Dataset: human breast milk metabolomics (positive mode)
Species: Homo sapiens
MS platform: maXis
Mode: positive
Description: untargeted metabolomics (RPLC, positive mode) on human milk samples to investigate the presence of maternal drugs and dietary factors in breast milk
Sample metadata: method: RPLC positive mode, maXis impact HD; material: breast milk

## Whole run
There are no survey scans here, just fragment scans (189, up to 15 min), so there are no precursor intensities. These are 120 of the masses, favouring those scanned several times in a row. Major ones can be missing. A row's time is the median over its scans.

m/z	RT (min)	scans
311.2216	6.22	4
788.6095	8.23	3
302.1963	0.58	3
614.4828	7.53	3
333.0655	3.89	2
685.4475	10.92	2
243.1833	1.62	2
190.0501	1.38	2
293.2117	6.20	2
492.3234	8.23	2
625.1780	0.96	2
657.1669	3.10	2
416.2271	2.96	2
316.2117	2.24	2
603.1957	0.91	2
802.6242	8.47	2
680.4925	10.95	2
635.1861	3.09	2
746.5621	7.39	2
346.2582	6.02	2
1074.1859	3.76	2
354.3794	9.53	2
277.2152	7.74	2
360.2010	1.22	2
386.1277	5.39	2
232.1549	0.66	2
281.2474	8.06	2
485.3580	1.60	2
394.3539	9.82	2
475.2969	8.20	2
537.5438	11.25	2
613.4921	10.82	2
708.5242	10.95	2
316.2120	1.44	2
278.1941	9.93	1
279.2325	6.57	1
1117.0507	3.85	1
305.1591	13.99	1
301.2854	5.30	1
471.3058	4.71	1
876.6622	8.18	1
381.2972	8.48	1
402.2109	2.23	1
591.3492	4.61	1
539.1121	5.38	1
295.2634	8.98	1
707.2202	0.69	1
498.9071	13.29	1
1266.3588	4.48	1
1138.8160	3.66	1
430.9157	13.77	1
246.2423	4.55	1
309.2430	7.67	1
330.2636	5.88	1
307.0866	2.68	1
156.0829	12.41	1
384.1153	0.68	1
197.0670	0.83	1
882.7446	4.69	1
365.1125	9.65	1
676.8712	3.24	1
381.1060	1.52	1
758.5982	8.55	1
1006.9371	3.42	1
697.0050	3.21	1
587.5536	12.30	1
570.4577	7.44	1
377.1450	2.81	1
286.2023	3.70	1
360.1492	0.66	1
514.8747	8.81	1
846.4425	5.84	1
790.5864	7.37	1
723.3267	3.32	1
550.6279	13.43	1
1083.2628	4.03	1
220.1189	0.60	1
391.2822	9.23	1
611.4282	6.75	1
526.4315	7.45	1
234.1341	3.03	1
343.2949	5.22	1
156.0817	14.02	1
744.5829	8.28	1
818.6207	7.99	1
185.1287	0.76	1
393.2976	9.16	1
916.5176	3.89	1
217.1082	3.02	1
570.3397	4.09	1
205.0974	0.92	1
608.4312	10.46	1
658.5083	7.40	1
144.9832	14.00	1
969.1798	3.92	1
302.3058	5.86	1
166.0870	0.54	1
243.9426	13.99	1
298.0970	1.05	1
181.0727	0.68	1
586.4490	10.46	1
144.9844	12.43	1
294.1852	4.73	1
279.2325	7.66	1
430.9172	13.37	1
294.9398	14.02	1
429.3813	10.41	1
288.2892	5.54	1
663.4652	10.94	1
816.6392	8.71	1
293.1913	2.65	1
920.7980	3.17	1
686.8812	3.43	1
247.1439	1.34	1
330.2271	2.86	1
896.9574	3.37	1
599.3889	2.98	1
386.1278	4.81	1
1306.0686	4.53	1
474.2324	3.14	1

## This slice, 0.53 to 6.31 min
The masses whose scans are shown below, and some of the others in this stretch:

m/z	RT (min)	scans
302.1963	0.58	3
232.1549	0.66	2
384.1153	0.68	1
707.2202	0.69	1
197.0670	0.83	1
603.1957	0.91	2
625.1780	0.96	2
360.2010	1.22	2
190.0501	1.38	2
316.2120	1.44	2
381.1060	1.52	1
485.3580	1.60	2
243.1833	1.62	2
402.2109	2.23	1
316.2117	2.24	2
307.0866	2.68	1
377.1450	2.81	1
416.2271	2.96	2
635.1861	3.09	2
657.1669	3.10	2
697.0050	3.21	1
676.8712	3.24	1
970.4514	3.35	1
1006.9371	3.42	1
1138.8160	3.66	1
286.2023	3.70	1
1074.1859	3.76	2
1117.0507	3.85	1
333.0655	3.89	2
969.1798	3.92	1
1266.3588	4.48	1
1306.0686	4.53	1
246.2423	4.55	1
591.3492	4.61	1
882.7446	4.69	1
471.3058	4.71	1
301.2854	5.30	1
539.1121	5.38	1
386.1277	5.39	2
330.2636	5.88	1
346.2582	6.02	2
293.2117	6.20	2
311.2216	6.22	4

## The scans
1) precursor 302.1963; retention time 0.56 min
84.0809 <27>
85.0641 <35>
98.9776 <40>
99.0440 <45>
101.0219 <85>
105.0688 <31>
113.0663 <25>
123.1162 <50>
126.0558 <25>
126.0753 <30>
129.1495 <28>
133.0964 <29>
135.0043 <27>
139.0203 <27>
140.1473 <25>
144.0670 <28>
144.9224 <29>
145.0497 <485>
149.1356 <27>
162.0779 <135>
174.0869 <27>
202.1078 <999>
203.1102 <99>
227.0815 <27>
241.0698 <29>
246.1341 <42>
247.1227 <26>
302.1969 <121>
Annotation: [M+H]+ of C15H27NO5; best candidate, uncertain: CC1(C)CC(O)CC(C)(C)N1CCOC(=O)CCC(=O)O. Confidence 0.70.
Fragment ions: 99.0440 = C5H7O2+ | 101.0219 = C4H5O3+ | 123.1162 = C9H15+ | 145.0497 = C6H9O4+ | 162.0779 = C6H12NO4+ | 202.1078 = C9H16NO4+ | 246.1341 = C11H20NO5+ (C4H8 lost) | 302.1969 = C15H28NO5+ (precursor)
Possible structures for C15H27NO5 [M+H]+ (probability): 0.70 CC1(C)CC(O)CC(C)(C)N1CCOC(=O)CCC(=O)O | 0.30 other

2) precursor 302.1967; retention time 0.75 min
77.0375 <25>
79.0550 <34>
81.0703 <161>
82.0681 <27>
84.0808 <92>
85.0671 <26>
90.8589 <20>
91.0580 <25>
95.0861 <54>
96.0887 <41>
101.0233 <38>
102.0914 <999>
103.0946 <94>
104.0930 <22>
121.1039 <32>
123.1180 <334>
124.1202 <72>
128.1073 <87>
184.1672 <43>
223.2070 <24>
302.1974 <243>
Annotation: [M+H]+ of C15H27NO5; best candidate, uncertain: CC1(C)CC(OC(=O)CCC(=O)O)CC(C)(C)N1CCO. Confidence 0.64.
Fragment ions: 81.0703 = C6H9+ | 84.0808 = C5H10N+ | 95.0861 = C7H11+ | 102.0914 = C5H12NO+ | 123.1180 = C9H15+ | 128.1073 = C7H14NO+ | 302.1974 = C15H28NO5+ (precursor)
Possible structures for C15H27NO5 [M+H]+ (probability): 0.64 CC1(C)CC(OC(=O)CCC(=O)O)CC(C)(C)N1CCO | 0.05 CC1(C)CC(O)CC(C)(C)N1CCOC(=O)CCC(=O)O | 0.04 CCON1C(C)(C)CC(OC(=O)CCC(=O)O)CC1(C)C | 0.03 CC(O)N1C(C)(C)CC(OC(=O)CCC(=O)O)CC1(C)C | 0.24 other

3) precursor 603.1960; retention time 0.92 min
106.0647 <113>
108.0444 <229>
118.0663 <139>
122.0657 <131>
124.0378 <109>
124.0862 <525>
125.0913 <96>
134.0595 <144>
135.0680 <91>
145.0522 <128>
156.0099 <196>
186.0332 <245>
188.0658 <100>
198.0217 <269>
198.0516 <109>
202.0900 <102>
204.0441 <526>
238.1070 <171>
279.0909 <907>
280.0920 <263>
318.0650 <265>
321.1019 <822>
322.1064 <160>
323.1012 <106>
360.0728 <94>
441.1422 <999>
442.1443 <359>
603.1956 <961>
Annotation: [M+H]+ of C24H34N4O12S; a weak lead is Cc1cc(C)nc(NS(=O)(=O)c2ccc(NC3OC(CO)C(OC4OC(CO)C(O)C(O)C4O)C(O)C3O)cc2)n1 or something close to it. Confidence 0.61. Class: Benzene and substituted derivatives.
Fragment ions: 106.0647 = C7H8N+ | 108.0444 = C6H6NO+ | 118.0663 = C8H8N+ | 124.0862 = C6H10N3+ | 134.0595 = C8H8NO+ | 145.0522 = C7H5N4+ | 198.0217 = C8H8NO3S+ | 198.0516 = C7H8N3O4+ | 202.0900 = C9H16NO2S+ | 238.1070 = C12H16NO4+ | 603.1956 = C24H35N4O12S+ (precursor)

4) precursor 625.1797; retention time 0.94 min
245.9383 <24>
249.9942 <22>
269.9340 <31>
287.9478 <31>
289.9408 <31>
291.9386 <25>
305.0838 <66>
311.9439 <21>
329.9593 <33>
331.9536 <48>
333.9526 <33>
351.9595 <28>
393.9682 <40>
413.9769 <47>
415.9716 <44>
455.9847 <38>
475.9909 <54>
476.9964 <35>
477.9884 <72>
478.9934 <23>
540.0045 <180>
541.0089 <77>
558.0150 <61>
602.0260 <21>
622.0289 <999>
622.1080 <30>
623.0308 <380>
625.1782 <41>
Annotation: Elutes with scan 3, and the two masses fit one molecule, C24H34N4O12S, as [M+H]+ there and [M+Na]+ here. From this scan alone: The ion is C28H33O16+. Some main peaks are unassigned, so the spectrum may be mixed.

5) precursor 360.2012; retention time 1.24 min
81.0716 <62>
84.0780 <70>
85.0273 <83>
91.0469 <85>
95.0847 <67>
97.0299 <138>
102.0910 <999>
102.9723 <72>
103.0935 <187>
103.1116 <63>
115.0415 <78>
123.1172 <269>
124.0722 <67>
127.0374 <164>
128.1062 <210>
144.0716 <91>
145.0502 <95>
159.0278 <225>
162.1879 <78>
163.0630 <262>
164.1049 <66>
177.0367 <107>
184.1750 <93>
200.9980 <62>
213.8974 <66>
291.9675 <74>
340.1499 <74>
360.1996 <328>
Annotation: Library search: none. No confident formula. Small ions: 103.1116 C6H15O+, 97.0299 C5H5O2+, 81.0716 C6H9+.

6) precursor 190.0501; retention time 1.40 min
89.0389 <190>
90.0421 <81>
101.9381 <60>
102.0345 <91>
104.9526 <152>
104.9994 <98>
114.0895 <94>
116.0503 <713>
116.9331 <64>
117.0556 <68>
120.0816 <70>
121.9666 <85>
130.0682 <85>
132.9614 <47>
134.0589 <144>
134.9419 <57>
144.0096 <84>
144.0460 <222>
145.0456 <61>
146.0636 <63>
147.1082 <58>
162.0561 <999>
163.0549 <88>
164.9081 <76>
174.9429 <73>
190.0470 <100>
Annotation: C10H8NO3+; most likely C10H7NO3 as [M+H]+. No structure assigned. This scan alone may not settle the call. Confidence 0.91.
Fragment ions: 89.0389 = C7H5+ | 102.0345 = C7H4N+ (C3H4O3 lost) | 116.0503 = C8H6N+ (C2H2O3 lost) | 134.0589 = C8H8NO+ (C2O2 lost) | 144.0460 = C9H6NO+ (CH2O2 lost) | 162.0561 = C9H8NO2+ (CO lost)
Possible structures for C10H7NO3 [M+H]+ (probability): 0.15 Kynurenic acid, O=C(O)c1cc(=O)c2ccccc2[nH]1 | 0.06 8-hydroxy-2-quinolinecarboxylic acid, O=C(O)c1ccc2cccc(O)c2n1 | 0.79 other

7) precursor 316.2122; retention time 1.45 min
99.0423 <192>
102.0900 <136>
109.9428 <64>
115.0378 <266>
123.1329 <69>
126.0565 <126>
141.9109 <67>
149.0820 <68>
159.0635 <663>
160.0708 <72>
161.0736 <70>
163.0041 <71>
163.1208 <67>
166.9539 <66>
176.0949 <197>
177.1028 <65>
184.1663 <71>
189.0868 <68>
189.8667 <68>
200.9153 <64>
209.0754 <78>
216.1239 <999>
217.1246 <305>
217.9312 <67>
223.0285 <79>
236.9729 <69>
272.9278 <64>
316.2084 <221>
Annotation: Ion formula probably C16H30NO5+. Confidence 0.56.
Fragment ions: 102.0900 = C5H12NO+ | 115.0378 = C5H7O3+ | 126.0565 = C6H8NO2+ | 149.0820 = C6H13O4+ | 216.1239 = C10H18NO4+
Possible structures for C16H29NO5 [M+H]+ (probability): 0.21 COC(=O)CCC(=O)OCCN1C(C)(C)CC(O)CC1(C)C | 0.04 COC(=O)CCC(=O)OCCN1C(C)(C)CCC(O)C1(C)C | 0.03 C=C(CC(=O)OC)OOCCN1C(C)(C)CC(O)CC1(C)C | 0.72 other

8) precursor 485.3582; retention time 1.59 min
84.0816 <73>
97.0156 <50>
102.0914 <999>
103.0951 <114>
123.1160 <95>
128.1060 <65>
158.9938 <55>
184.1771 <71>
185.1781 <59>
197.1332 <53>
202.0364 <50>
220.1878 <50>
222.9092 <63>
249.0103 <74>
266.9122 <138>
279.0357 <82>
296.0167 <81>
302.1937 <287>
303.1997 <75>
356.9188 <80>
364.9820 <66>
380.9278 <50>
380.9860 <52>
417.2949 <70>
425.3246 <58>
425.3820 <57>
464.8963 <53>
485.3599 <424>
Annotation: Ion formula probably C26H49N2O6+. Confidence 0.53.
Fragment ions: 84.0816 = C5H10N+ | 102.0914 = C5H12NO+ | 123.1160 = C9H15+ | 128.1060 = C7H14NO+ | 158.9938 = C5H3O6+ | 197.1332 = C15H17+ | 202.0364 = C7H8NO6+ | 417.2949 = C21H41N2O6+ (C5H8 lost) | 425.3246 = C25H45O5+ (CH4N2O lost) | 485.3599 = C26H49N2O6+ (precursor)
Possible structures for C26H48N2O6 [M+H]+ (probability): 0.14 CC1(C)CC(OC(=O)CCC(=O)OC2CC(C)(C)N(CCO)C(C)(C)C2)CC(C)(C)N1CCO | 0.07 CCON1C(C)(C)CC(OC(=O)CCC(=O)OC2CC(C)(C)N(OCC)C(C)(C)C2)CC1(C)C | 0.04 CC(O)N1C(C)(C)CC(OC(=O)CCC(=O)OC2CC(C)(C)N(C(C)O)C(C)(C)C2)CC1(C)C | 0.04 CC1(C)CC(C(CC(=O)O)(C(=O)O)C2CC(C)(C)N(CCO)C(C)(C)C2)CC(C)(C)N1CCO | 0.71 other

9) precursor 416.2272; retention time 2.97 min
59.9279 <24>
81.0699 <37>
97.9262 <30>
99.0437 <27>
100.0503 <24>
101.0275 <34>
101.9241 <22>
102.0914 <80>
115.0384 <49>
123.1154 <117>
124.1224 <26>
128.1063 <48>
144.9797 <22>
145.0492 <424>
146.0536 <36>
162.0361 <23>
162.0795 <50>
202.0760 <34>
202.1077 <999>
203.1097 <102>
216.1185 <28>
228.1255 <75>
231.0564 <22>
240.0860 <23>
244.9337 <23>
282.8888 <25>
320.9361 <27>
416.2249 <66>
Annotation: C20H34NO8+; most likely C20H33NO8 as [M+H]+. No structure assigned. Confidence 0.80.
Fragment ions: 102.0914 = C5H12NO+ | 115.0384 = C5H7O3+ | 128.1063 = C7H14NO+ | 145.0492 = C6H9O4+ | 202.1077 = C9H16NO4+ | 228.1255 = C11H18NO4+ | 416.2249 = C20H34NO8+ (precursor)
Possible structures for C20H33NO8 [M+H]+ (probability): 0.18 COC(=O)CCC(=O)OC1CC(C)(C)N(CCOC(=O)CCC(=O)O)C(C)(C)C1 (in silico) | 0.82 other

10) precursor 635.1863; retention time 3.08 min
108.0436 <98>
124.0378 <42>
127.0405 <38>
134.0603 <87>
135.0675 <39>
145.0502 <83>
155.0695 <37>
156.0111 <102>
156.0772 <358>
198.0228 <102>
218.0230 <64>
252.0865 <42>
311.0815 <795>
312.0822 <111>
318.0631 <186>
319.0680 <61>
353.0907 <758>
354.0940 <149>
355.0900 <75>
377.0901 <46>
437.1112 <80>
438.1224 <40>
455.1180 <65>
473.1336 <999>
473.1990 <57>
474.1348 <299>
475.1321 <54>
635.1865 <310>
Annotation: [M+H]+ of C24H34N4O14S; probably COc1cc(NS(=O)(=O)c2ccc(NC3OC(CO)C(OC4OC(CO)C(O)C(O)C4O)C(O)C3O)cc2)nc(OC)n1 or a near isomer. Confidence 0.73.
Fragment ions: 108.0436 = C6H6NO+ | 134.0603 = C8H8NO+ | 156.0111 = C6H6NO2S+ | 156.0772 = C6H10N3O2+ | 311.0815 = C12H15N4O4S+ | 635.1865 = C24H35N4O14S+ (precursor)

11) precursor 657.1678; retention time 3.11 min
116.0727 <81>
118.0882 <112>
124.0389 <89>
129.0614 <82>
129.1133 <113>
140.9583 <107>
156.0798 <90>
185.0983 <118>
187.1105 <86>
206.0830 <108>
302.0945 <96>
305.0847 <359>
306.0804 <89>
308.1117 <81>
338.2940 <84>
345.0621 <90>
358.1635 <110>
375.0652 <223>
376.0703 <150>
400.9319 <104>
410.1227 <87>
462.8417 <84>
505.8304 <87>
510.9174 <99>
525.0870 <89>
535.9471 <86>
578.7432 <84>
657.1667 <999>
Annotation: Comes out with scan 10, and the two masses fit one molecule, C24H34N4O14S, as [M+H]+ there and [M+Na]+ here. [M+Na]+ of C24H34N4O14S; a weak lead is COc1cc(NS(=O)(=O)c2ccc(NC3OC(CO)C(OC4OC(CO)C(O)C(O)C4O)C(O)C3O)cc2)nc(OC)n1 or something close to it. Another ion of the same compound would help confirm this. Confidence 0.69.
Fragment ions: 118.0882 = C5H12NO2+ | 124.0389 = C6H6NO2+ | 129.1133 = C5H13N4+ | 657.1667 = C24H34N4NaO14S+ (precursor)

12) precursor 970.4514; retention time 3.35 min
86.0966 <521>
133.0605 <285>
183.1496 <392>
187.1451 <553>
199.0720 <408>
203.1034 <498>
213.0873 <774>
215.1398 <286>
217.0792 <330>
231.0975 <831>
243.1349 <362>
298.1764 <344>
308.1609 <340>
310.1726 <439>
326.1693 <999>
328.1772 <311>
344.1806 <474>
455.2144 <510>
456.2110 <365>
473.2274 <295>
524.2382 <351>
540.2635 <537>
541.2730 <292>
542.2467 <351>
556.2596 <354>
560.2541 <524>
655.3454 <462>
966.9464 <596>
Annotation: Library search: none. No confident formula. Small ions: 86.0966 C5H12N+.

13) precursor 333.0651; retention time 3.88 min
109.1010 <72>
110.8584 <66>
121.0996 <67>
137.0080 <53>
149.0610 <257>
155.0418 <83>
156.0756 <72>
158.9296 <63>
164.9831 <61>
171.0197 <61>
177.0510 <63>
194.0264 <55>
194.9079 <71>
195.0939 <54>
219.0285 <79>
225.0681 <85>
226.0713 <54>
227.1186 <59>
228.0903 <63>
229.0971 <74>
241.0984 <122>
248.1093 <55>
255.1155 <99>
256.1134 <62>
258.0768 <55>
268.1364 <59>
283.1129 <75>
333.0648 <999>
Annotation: The ion is C12H14N4NaO4S+. Another ion of the same compound would help confirm this.

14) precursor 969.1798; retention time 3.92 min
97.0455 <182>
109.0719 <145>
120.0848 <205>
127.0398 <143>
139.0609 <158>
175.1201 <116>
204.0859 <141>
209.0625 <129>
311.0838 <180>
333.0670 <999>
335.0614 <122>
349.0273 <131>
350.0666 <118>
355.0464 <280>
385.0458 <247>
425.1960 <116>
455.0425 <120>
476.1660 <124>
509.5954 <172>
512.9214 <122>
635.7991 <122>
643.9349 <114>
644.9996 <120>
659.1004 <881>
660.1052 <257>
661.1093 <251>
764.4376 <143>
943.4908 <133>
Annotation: Ion formula probably C40H41O28+. Confidence 0.55.
Fragment ions: 127.0398 = C6H7O3+ | 139.0609 = C4H11O5+ | 333.0670 = C9H17O13+ | 335.0614 = C12H15O11+ | 355.0464 = C18H11O8+ | 425.1960 = C25H29O6+

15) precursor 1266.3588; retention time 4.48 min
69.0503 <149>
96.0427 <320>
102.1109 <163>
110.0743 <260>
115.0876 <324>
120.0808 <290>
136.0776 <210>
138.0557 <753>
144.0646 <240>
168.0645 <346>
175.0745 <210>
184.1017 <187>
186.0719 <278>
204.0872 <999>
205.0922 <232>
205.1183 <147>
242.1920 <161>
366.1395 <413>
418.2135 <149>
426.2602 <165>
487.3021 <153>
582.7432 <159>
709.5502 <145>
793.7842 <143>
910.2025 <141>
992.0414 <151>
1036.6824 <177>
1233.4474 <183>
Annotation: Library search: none. No confident formula. Small ions: 115.0876 C5H11N2O+.

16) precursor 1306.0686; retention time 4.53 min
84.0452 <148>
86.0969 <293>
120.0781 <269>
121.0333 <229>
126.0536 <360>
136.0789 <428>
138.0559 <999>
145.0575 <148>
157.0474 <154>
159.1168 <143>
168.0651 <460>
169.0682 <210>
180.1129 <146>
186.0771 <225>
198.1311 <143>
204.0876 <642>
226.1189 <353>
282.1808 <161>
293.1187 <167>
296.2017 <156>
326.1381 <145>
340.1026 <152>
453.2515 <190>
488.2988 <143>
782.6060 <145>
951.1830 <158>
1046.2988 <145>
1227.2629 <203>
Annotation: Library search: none. No confident formula. Small ions: 86.0969 C5H12N+, 84.0452 C4H6NO+.

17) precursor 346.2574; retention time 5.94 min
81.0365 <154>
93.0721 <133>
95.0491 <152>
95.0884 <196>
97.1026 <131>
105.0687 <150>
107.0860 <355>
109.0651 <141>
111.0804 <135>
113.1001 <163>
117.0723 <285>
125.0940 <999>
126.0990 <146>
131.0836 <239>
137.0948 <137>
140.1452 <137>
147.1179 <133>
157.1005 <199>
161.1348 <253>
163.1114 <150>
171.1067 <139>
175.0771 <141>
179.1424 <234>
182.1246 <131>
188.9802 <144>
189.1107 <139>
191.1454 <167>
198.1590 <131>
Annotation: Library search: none. No confident formula. Small ions: 147.1179 C11H15+, 140.1452 C9H18N+, 107.0860 C8H11+, 97.1026 C7H13+.

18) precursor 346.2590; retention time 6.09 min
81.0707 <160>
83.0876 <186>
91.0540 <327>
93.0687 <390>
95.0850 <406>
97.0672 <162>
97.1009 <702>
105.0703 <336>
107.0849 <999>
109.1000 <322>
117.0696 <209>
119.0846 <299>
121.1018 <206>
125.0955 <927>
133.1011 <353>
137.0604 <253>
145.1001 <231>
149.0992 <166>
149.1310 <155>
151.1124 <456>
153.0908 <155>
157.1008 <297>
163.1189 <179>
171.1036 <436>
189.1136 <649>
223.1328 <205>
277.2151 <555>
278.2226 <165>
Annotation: Ion formula probably C18H36NO5+. This scan alone may not settle the call. Confidence 0.74.
Fragment ions: 81.0707 = C6H9+ | 91.0540 = C7H7+ | 93.0687 = C7H9+ | 95.0850 = C7H11+ | 97.1009 = C7H13+ | 105.0703 = C8H9+ | 107.0849 = C8H11+ | 109.1000 = C8H13+ | 117.0696 = C9H9+ | 119.0846 = C9H11+ | 121.1018 = C9H13+ | 125.0955 = C8H13O+ | 133.1011 = C10H13+ | 137.0604 = C8H9O2+ | 145.1001 = C11H13+ | 151.1124 = C10H15O+ | 153.0908 = C9H13O2+ | 157.1008 = C12H13+ | 171.1036 = C9H15O3+ | 189.1136 = C9H17O4+

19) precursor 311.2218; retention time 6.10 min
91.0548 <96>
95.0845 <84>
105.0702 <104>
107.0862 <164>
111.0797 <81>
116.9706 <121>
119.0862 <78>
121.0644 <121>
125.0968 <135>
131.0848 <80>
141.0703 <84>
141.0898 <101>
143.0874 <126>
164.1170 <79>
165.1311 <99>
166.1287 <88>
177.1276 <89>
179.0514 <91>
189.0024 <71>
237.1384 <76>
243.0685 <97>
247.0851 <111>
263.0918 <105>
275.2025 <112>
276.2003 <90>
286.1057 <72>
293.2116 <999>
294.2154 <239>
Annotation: Ion formula probably C18H31O4+. Confidence 0.80.
Fragment ions: 91.0548 = C7H7+ | 95.0845 = C7H11+ | 105.0702 = C8H9+ | 107.0862 = C8H11+ | 111.0797 = C7H11O+ | 119.0862 = C9H11+ | 121.0644 = C8H9O+ | 125.0968 = C8H13O+ | 131.0848 = C10H11+ | 141.0703 = C11H9+ | 141.0898 = C8H13O2+ | 143.0874 = C11H11+ | 177.1276 = C12H17O+ | 275.2025 = C18H27O2+ (2 H2O lost) | 293.2116 = C18H29O3+ (H2O lost)

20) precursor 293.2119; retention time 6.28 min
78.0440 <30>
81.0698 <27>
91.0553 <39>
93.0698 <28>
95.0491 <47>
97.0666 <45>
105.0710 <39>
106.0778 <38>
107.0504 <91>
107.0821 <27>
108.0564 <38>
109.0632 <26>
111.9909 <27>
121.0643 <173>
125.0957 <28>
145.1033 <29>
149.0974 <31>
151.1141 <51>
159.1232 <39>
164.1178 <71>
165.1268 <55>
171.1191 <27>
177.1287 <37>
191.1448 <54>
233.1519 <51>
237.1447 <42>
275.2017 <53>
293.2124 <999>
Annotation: C18H29O3+; most likely C18H28O3 as [M+H]+. No structure assigned. Confidence 0.70.
Fragment ions: 81.0698 = C6H9+ | 91.0553 = C7H7+ | 93.0698 = C7H9+ | 95.0491 = C6H7O+ | 97.0666 = C6H9O+ | 105.0710 = C8H9+ | 107.0504 = C7H7O+ | 121.0643 = C8H9O+ | 125.0957 = C8H13O+ | 149.0974 = C10H13O+ | 165.1268 = C11H17O+ | 177.1287 = C12H17O+ | 191.1448 = C13H19O+ | 233.1519 = C15H21O2+ (C3H8O lost) | 275.2017 = C18H27O2+ (H2O lost) | 293.2124 = C18H29O3+ (precursor)
Possible structures for C18H28O3 [M+H]+ (probability): 0.24 8-[3-oxo-2-[(E)-pent-2-enyl]cyclopenten-1-yl]octanoic acid, CCC=CCC1=C(CCCCCCCC(=O)O)CCC1=O | 0.07 10-OPDA, CCC=CCC1C=CC(=O)C1CCCCCCCC(=O)O | 0.06 8-[5-[(E)-hex-1-enyl]furan-2-yl]octanoic acid, CCCCC=Cc1ccc(CCCCCCCC(=O)O)o1 | 0.63 other

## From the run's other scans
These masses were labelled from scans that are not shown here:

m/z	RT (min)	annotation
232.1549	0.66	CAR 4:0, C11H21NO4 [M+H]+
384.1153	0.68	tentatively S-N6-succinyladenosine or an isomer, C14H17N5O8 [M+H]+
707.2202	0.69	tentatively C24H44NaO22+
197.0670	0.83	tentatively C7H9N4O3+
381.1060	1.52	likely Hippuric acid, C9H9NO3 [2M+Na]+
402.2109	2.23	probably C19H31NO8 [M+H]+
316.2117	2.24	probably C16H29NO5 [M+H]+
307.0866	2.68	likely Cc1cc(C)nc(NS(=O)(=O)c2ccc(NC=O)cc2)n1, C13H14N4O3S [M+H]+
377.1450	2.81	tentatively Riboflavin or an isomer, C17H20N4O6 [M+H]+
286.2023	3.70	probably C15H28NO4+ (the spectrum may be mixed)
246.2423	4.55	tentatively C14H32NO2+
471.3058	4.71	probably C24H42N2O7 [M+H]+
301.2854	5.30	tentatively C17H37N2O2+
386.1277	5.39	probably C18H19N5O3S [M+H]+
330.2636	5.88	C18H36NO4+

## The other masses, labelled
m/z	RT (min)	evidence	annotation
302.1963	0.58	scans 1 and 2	tentatively CC1(C)CC(O)CC(C)(C)N1CCOC(=O)CCC(=O)O, C15H27NO5 [M+H]+, usually a lab contaminant
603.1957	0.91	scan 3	tentatively Cc1cc(C)nc(NS(=O)(=O)c2ccc(NC3OC(CO)C(OC4OC(CO)C(O)C(O)C4O)C(O)C3O)cc2)n1 or an isomer, C24H34N4O12S [M+H]+
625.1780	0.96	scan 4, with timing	probably C28H33O16+ (the spectrum may be mixed), though it may just be [M+Na]+ of the molecule that gives 603.1957 (C24H34N4O12S)
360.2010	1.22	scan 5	unknown
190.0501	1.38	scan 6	probably C10H7NO3 [M+H]+
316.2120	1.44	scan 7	tentatively C16H30NO5+
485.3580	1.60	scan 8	tentatively C26H49N2O6+
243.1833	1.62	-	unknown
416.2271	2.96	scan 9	probably C20H33NO8 [M+H]+
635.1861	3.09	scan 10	likely COc1cc(NS(=O)(=O)c2ccc(NC3OC(CO)C(OC4OC(CO)C(O)C(O)C4O)C(O)C3O)cc2)nc(OC)n1 or an isomer, C24H34N4O14S [M+H]+
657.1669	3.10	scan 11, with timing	probably [M+Na]+ of the molecule that gives 635.1861 (C24H34N4O14S)
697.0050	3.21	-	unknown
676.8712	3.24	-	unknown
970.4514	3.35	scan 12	unknown
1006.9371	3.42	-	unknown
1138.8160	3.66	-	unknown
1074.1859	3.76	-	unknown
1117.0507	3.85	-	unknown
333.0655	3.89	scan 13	probably C12H14N4NaO4S+
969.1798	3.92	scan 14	tentatively C40H41O28+
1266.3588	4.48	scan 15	unknown
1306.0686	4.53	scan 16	unknown
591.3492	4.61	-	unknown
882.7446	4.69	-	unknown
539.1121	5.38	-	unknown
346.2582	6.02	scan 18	tentatively C18H36NO5+
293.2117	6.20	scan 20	probably C18H28O3 [M+H]+
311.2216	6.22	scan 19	tentatively C18H31O4+

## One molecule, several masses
- At 3.09 min, 2 masses probably come from one molecule, likely COc1cc(NS(=O)(=O)c2ccc(NC3OC(CO)C(OC4OC(CO)C(O)C(O)C4O)C(O)C3O)cc2)nc(OC)n1 or an isomer (C24H34N4O14S): 635.1861 [M+H]+ and 657.1669 [M+Na]+.